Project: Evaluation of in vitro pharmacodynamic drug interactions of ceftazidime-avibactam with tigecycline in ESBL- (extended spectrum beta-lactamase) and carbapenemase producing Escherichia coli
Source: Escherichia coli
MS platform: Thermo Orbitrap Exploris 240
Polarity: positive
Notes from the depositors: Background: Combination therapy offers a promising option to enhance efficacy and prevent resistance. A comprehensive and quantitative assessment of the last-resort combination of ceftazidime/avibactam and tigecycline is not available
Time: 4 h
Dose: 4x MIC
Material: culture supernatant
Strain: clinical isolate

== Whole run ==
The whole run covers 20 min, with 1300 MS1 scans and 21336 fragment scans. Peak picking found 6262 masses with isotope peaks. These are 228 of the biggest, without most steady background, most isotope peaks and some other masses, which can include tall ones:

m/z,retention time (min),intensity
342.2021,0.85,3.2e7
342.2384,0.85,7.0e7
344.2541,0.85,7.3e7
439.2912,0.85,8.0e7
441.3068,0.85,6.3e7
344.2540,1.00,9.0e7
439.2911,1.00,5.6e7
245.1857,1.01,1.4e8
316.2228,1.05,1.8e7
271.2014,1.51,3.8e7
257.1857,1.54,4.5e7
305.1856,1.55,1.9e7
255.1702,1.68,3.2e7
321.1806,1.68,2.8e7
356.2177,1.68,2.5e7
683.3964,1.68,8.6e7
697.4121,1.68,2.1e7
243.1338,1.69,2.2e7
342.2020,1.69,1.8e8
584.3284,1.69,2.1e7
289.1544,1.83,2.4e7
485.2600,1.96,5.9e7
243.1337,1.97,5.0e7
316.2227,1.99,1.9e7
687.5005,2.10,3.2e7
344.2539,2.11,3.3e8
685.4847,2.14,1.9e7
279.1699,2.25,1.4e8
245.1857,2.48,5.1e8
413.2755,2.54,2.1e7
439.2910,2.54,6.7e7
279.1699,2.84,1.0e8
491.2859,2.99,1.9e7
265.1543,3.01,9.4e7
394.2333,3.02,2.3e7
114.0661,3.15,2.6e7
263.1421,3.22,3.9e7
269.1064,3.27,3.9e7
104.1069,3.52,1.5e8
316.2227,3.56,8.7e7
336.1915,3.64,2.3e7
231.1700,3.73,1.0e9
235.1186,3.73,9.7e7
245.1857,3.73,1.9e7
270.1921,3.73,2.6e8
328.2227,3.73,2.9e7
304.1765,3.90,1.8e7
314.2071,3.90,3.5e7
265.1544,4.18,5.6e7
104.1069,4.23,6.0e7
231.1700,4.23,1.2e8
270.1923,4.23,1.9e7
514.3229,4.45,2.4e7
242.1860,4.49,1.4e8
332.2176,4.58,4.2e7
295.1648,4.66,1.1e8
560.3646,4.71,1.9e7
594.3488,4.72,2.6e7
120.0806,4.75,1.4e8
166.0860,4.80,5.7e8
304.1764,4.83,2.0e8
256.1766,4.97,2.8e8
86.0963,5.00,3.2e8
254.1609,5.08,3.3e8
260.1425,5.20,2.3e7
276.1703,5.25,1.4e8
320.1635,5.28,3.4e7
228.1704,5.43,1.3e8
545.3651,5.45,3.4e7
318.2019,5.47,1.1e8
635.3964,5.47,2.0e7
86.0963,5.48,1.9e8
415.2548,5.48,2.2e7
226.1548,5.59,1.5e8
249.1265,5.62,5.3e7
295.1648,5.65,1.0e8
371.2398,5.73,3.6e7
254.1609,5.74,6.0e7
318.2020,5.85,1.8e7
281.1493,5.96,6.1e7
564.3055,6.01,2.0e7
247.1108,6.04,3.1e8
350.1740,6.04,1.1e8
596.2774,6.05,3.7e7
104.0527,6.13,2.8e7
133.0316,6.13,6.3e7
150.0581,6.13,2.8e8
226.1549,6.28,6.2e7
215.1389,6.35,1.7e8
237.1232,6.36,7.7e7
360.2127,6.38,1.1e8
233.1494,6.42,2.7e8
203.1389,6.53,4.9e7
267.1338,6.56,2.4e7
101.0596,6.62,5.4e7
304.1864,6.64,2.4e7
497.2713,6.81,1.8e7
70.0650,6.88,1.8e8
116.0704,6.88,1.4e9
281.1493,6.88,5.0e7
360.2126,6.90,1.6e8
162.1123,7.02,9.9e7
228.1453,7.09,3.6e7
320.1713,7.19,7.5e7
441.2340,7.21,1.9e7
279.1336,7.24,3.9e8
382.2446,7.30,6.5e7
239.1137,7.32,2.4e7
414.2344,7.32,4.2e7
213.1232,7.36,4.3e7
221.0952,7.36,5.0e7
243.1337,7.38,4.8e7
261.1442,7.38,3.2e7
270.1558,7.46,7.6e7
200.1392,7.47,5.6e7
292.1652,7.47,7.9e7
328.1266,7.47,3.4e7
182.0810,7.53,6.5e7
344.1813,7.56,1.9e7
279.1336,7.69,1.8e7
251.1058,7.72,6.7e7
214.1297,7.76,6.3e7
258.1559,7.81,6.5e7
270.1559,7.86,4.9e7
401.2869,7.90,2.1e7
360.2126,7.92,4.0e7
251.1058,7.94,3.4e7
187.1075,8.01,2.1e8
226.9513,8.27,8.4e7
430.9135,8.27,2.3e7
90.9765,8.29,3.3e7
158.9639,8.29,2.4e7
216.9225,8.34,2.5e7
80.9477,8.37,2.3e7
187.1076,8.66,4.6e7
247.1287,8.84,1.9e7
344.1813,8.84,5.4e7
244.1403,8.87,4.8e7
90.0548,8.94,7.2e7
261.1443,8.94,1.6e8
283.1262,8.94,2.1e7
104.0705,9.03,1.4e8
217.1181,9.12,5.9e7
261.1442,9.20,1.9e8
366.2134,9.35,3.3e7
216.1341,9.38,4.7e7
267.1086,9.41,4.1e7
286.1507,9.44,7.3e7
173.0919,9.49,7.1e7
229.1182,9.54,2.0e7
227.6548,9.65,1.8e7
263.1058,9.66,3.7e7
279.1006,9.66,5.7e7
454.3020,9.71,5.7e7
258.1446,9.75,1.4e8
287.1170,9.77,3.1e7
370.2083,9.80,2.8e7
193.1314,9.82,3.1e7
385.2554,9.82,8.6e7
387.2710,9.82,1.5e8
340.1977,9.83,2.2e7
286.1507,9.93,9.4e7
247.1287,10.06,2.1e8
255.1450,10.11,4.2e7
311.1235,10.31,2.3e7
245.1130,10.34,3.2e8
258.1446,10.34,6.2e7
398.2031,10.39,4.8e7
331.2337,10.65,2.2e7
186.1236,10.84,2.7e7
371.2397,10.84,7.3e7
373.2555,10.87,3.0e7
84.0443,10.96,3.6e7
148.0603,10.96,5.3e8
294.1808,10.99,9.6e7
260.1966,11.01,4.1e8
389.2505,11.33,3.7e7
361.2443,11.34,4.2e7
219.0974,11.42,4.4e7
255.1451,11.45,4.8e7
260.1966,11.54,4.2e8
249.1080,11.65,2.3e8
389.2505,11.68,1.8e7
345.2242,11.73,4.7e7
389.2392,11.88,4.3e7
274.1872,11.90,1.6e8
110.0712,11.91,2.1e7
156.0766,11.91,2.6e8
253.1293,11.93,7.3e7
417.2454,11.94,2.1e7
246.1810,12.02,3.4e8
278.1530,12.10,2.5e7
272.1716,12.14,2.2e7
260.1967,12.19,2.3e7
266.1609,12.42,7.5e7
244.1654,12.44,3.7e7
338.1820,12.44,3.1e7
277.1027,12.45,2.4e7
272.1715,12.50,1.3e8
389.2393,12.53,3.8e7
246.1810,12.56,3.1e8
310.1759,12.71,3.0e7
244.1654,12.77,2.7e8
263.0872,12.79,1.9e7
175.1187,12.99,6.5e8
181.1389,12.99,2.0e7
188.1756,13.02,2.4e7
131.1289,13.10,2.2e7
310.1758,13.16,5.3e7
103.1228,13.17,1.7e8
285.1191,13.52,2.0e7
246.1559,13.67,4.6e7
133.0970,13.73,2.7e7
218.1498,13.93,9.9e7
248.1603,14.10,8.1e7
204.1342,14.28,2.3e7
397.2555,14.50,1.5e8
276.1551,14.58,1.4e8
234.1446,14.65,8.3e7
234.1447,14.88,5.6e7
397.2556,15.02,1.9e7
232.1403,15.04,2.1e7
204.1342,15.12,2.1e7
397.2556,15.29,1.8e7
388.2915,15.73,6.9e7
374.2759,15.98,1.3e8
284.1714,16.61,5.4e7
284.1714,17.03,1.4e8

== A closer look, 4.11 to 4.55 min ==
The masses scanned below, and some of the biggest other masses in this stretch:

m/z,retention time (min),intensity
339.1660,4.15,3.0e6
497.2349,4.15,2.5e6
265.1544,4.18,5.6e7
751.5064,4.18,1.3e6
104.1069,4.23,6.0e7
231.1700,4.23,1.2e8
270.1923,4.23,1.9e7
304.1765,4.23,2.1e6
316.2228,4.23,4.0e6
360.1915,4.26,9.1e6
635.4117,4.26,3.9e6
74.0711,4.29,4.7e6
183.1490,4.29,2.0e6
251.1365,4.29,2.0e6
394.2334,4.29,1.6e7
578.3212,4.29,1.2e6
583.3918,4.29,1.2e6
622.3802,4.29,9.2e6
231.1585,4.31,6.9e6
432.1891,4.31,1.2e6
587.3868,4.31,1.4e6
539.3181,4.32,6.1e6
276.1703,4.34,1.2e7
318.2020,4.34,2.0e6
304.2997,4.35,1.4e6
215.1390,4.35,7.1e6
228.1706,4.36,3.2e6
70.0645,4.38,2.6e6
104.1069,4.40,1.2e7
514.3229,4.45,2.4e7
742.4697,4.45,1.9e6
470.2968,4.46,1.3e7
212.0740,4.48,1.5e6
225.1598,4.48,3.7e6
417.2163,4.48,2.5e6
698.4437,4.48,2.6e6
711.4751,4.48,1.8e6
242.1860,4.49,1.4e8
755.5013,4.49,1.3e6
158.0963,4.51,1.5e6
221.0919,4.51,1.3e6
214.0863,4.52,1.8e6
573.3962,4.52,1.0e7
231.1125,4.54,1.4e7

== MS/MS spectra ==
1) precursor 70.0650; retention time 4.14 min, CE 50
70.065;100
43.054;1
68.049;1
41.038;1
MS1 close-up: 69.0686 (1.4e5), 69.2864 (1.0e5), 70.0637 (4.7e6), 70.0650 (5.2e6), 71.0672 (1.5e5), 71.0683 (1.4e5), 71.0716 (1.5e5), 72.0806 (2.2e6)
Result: Ion formula C4H8N+; adduct and structure open. Confidence 0.99.

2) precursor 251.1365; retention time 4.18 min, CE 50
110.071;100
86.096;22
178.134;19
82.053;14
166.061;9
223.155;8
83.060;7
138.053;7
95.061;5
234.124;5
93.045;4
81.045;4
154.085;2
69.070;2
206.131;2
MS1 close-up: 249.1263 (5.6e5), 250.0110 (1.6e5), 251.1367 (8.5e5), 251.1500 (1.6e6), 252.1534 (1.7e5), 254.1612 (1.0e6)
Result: Ion formula C11H20N2NaO3+; adduct and structure open. Another ion of the same compound would help confirm this. The spectrum may be mixed.

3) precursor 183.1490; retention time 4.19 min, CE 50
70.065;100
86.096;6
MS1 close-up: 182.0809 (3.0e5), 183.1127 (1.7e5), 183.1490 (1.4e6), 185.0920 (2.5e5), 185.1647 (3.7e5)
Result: Ion formula C10H19N2O+; adduct and structure open. Confidence 1.00.

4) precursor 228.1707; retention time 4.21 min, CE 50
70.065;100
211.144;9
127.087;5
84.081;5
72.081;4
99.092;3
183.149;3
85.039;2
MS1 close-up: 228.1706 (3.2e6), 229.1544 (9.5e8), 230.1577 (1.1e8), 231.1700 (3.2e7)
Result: Ion formula C11H22N3O2+; adduct and structure open. Confidence 0.99.
Possible structures for C11H21N3O2 [M+H]+ (probability):
CC(C)CC1NC(=O)C(CCCN)NC1=O (in silico): 0.07
3-(4-aminobutyl)-6-propan-2-ylpiperazine-2,5-dione, CC(C)C1NC(=O)C(CCCCN)NC1=O (in silico): 0.04
other: 0.89

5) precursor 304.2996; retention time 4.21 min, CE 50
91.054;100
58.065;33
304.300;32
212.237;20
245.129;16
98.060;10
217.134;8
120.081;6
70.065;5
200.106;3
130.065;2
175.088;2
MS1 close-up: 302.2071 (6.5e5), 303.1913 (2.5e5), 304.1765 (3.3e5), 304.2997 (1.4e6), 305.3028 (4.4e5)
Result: Ion formula C21H38N+; adduct and structure open. Confidence 1.00.

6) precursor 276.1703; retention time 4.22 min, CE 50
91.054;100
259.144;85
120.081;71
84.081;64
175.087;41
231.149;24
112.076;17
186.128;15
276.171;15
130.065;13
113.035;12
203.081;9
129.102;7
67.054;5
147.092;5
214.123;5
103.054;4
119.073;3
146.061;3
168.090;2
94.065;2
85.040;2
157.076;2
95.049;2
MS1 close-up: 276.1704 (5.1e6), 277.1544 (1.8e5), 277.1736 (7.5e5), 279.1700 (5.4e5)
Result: C15H22N3O2+; most likely C15H21N3O2 as [M+H]+. No structure assigned. Confidence 0.97.
Possible structures for C15H21N3O2 [M+H]+ (probability):
3-(4-aminobutyl)-6-benzylpiperazine-2,5-dione, NCCCCC1NC(=O)C(Cc2ccccc2)NC1=O: 0.17
CC(C)(N)CC1NC(=O)C(Cc2ccccc2)NC1=O (in silico): 0.05
other: 0.78

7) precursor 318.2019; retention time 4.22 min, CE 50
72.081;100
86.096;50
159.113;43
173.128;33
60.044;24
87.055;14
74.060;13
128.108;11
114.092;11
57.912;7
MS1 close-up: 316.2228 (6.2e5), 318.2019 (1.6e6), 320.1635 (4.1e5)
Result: C14H28N3O5+; most likely C14H27N3O5 as [M+H]+. No structure assigned. Confidence 1.00.
Possible structures for C14H27N3O5 [M+H]+ (probability):
Ser-Val-Leu, CC(C)CC(NC(=O)C(NC(=O)C(N)CO)C(C)C)C(=O)O: 0.12
Ser-Leu-Val, CC(C)CC(NC(=O)C(N)CO)C(=O)NC(C(=O)O)C(C)C: 0.06
Ser-Val-Ile, CCC(C)C(NC(=O)C(NC(=O)C(N)CO)C(C)C)C(=O)O: 0.04
other: 0.78

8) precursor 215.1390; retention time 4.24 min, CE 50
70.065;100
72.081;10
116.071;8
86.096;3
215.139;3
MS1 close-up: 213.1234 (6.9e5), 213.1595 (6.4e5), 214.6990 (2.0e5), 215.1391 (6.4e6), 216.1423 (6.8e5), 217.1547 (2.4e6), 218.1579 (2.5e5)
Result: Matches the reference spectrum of H-Pro-Val-OH. Formula C10H18N2O3, ion [M+H]+, structure O=C(O)C(NC(=O)C1CCCN1)C(C)C.

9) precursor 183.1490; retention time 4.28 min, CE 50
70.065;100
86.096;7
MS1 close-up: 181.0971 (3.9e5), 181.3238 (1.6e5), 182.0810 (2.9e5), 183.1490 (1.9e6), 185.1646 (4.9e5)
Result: Ion formula C10H19N2O+; adduct and structure open. Confidence 1.00.

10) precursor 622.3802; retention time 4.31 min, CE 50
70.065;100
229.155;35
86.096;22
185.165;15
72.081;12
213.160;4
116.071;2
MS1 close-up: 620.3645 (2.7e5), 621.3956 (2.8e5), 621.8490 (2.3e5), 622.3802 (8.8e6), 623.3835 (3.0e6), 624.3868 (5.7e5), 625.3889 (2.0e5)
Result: C31H52N5O8+ fits the precursor's mass; [M+H]+ of C31H51N5O8. Structure not assigned.

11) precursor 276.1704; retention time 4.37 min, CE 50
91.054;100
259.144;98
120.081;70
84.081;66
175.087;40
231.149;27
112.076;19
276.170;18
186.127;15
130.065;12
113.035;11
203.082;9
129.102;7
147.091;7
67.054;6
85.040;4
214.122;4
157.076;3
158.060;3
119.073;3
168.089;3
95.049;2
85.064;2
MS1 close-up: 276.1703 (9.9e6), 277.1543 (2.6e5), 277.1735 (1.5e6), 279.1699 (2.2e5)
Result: Ion formula C15H22N3O2+; adduct and structure open. Confidence 1.00. Likely class: Carboxylic acids and derivatives.

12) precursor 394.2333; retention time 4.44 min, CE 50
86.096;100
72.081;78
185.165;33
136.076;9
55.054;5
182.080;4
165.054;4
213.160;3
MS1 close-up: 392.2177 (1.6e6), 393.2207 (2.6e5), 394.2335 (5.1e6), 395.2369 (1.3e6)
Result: Tentatively Leu-Val-Tyr, CC(C)CC(N)C(=O)NC(C(=O)NC(Cc1ccc(O)cc1)C(=O)O)C(C)C or a related isomer (C20H31N3O5, [M+H]+). Confidence 0.53. Likely class: Polypeptides.
Possible structures for C20H31N3O5 [M+H]+ (probability):
Leu-Val-Tyr, CC(C)CC(N)C(=O)NC(C(=O)NC(Cc1ccc(O)cc1)C(=O)O)C(C)C: 0.41
Ile-Val-Tyr, CCC(C)C(N)C(=O)NC(C(=O)NC(Cc1ccc(O)cc1)C(=O)O)C(C)C: 0.12
other: 0.47

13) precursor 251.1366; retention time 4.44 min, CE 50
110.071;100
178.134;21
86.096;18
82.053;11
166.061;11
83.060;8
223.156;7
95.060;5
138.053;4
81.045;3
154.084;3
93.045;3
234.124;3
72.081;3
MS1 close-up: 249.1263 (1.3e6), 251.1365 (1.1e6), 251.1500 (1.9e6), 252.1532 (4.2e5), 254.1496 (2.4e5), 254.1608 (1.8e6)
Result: Ion formula C11H20N2NaO3+; adduct and structure open. Another ion of the same compound would help confirm this. The spectrum may be mixed.

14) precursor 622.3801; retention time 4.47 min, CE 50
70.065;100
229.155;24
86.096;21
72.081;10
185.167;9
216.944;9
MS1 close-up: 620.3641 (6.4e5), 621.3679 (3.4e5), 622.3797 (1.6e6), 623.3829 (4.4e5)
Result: Fragments with one fitting formula: 86.096 C5H12N+, 72.081 C4H10N+, 70.065 C4H8N+.

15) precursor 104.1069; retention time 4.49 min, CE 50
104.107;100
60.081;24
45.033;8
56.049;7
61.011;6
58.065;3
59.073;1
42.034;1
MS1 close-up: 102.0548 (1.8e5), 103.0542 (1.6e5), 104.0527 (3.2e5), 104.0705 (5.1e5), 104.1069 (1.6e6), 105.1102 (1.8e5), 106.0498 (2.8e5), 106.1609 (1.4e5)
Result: Likely Choline, C[N+](C)(C)CCO (C5H14NO, [M]+). Confidence 0.89.
Possible structures for C5H14NO [M]+ (probability):
Choline, C[N+](C)(C)CCO: 0.89
other: 0.11

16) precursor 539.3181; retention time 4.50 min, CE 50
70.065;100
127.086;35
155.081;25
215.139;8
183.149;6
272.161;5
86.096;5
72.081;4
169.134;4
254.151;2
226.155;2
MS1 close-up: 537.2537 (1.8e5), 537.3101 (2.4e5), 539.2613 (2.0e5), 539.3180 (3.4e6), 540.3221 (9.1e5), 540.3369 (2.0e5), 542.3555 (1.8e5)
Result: Tentatively CCC(C)C(NC(=O)C1CCCN1C(=O)CN)C(=O)NCC(=O)N1CCCC1C(=O)NC(C(=O)O)C(C)C or a related isomer (C25H42N6O7, [M+H]+). Confidence 0.52. Likely class: Polypeptides.
Possible structures for C25H42N6O7 [M+H]+ (probability):
CCC(C)C(NC(=O)C1CCCN1C(=O)CN)C(=O)NCC(=O)N1CCCC1C(=O)NC(C(=O)O)C(C)C: 0.24
CC(C)CC(NC(=O)C1CCCN1C(=O)CN)C(=O)NCC(=O)N1CCCC1C(=O)NC(C(=O)O)C(C)C (in silico): 0.05
other: 0.71

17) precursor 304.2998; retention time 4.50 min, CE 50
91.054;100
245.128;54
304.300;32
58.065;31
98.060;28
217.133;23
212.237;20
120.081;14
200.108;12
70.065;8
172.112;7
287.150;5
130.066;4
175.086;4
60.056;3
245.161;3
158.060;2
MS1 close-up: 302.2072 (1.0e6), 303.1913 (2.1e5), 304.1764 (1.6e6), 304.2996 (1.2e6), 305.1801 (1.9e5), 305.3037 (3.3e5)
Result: Benzododecinium, CCCCCCCCCCCC[N+](C)(C)Cc1ccccc1 or a close isomer (C21H38N, [M]+). Confidence 0.90. Likely class: Benzene and substituted derivatives. This scan alone may not settle the call. The spectrum may be mixed.

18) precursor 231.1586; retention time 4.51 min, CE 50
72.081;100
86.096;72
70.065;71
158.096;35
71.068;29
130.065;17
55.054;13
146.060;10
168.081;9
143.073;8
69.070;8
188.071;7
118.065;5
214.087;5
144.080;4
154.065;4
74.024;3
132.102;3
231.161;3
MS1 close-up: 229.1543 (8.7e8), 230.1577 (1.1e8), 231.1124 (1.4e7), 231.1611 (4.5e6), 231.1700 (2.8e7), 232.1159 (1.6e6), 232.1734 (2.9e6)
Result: Fragments with one fitting formula: 158.096 C11H12N+, 130.065 C9H8N+, 86.096 C5H12N+, 72.081 C4H10N+, 70.065 C4H8N+. The spectrum may be mixed.

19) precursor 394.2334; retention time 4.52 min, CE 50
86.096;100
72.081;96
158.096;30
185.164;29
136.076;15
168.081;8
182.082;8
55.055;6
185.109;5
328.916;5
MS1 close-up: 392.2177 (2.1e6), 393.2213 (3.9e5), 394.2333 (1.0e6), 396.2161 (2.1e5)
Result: Tentatively Leu-Val-Tyr, CC(C)CC(N)C(=O)NC(C(=O)NC(Cc1ccc(O)cc1)C(=O)O)C(C)C or a related isomer (C20H31N3O5, [M+H]+). Confidence 0.52.
Possible structures for C20H31N3O5 [M+H]+ (probability):
Leu-Val-Tyr, CC(C)CC(N)C(=O)NC(C(=O)NC(Cc1ccc(O)cc1)C(=O)O)C(C)C: 0.41
Ile-Val-Tyr, CCC(C)C(N)C(=O)NC(C(=O)NC(Cc1ccc(O)cc1)C(=O)O)C(C)C: 0.12
other: 0.47

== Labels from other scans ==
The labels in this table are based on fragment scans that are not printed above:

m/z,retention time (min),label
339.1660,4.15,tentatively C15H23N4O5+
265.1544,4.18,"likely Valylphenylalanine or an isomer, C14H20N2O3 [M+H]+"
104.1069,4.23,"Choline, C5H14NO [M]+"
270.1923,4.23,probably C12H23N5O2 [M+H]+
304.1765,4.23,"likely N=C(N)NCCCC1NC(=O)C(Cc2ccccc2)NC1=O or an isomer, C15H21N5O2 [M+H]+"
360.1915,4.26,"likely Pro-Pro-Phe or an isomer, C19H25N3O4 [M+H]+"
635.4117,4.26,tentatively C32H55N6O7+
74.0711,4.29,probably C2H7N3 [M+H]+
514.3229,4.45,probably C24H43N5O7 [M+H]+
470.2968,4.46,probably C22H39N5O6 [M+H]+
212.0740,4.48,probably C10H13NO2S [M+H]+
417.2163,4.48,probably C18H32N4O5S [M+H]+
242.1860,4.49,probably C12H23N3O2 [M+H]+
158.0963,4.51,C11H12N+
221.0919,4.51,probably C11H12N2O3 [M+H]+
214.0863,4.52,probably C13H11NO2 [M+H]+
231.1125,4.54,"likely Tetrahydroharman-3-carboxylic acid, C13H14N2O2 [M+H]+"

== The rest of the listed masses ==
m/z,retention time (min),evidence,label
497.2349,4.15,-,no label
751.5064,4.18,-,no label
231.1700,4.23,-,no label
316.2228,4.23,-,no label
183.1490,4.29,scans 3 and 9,C10H19N2O+
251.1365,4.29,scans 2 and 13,probably C11H20N2NaO3+ (the spectrum may be mixed)
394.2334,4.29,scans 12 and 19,"tentatively Leu-Val-Tyr or an isomer, C20H31N3O5 [M+H]+"
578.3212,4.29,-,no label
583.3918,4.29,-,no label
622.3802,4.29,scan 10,probably C31H51N5O8 [M+H]+
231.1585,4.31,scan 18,no label
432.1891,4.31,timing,probably [M+K]+ of the molecule that gives 394.2334 (tentatively Leu-Val-Tyr or an isomer)
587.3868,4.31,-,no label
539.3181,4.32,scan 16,"tentatively CCC(C)C(NC(=O)C1CCCN1C(=O)CN)C(=O)NCC(=O)N1CCCC1C(=O)NC(C(=O)O)C(C)C or an isomer, C25H42N6O7 [M+H]+"
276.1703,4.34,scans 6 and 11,probably C15H21N3O2 [M+H]+
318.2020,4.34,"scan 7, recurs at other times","probably C14H27N3O5 [M+H]+ (perhaps background, or a peak's tail)"
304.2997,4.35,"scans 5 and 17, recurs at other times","likely Benzododecinium or an isomer, C21H38N [M]+ (the spectrum may be mixed), usually a lab contaminant (perhaps background, or a peak's tail)"
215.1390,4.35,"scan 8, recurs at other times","putatively H-Pro-Val-OH, C10H18N2O3 [M+H]+ (perhaps background, or a peak's tail)"
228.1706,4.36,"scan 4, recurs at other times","C11H22N3O2+ (perhaps background, or a peak's tail)"
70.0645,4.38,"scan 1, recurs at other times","C4H8N+ (perhaps background, or a peak's tail)"
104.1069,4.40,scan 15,"likely Choline, C5H14NO [M]+"
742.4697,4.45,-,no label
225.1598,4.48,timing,probably [M+H-NH3]+ of the molecule that gives 242.1860 (C12H23N3O2)
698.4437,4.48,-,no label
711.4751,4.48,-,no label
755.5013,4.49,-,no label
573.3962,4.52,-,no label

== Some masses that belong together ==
- At 4.29 min, 2 masses probably come from one molecule, tentatively Leu-Val-Tyr or an isomer (C20H31N3O5): 394.2334 [M+H]+ and 432.1891 [M+K]+.
- At 4.49 min, 2 masses probably come from one molecule, C12H23N3O2: 242.1860 [M+H]+ and 225.1598 [M+H-NH3]+.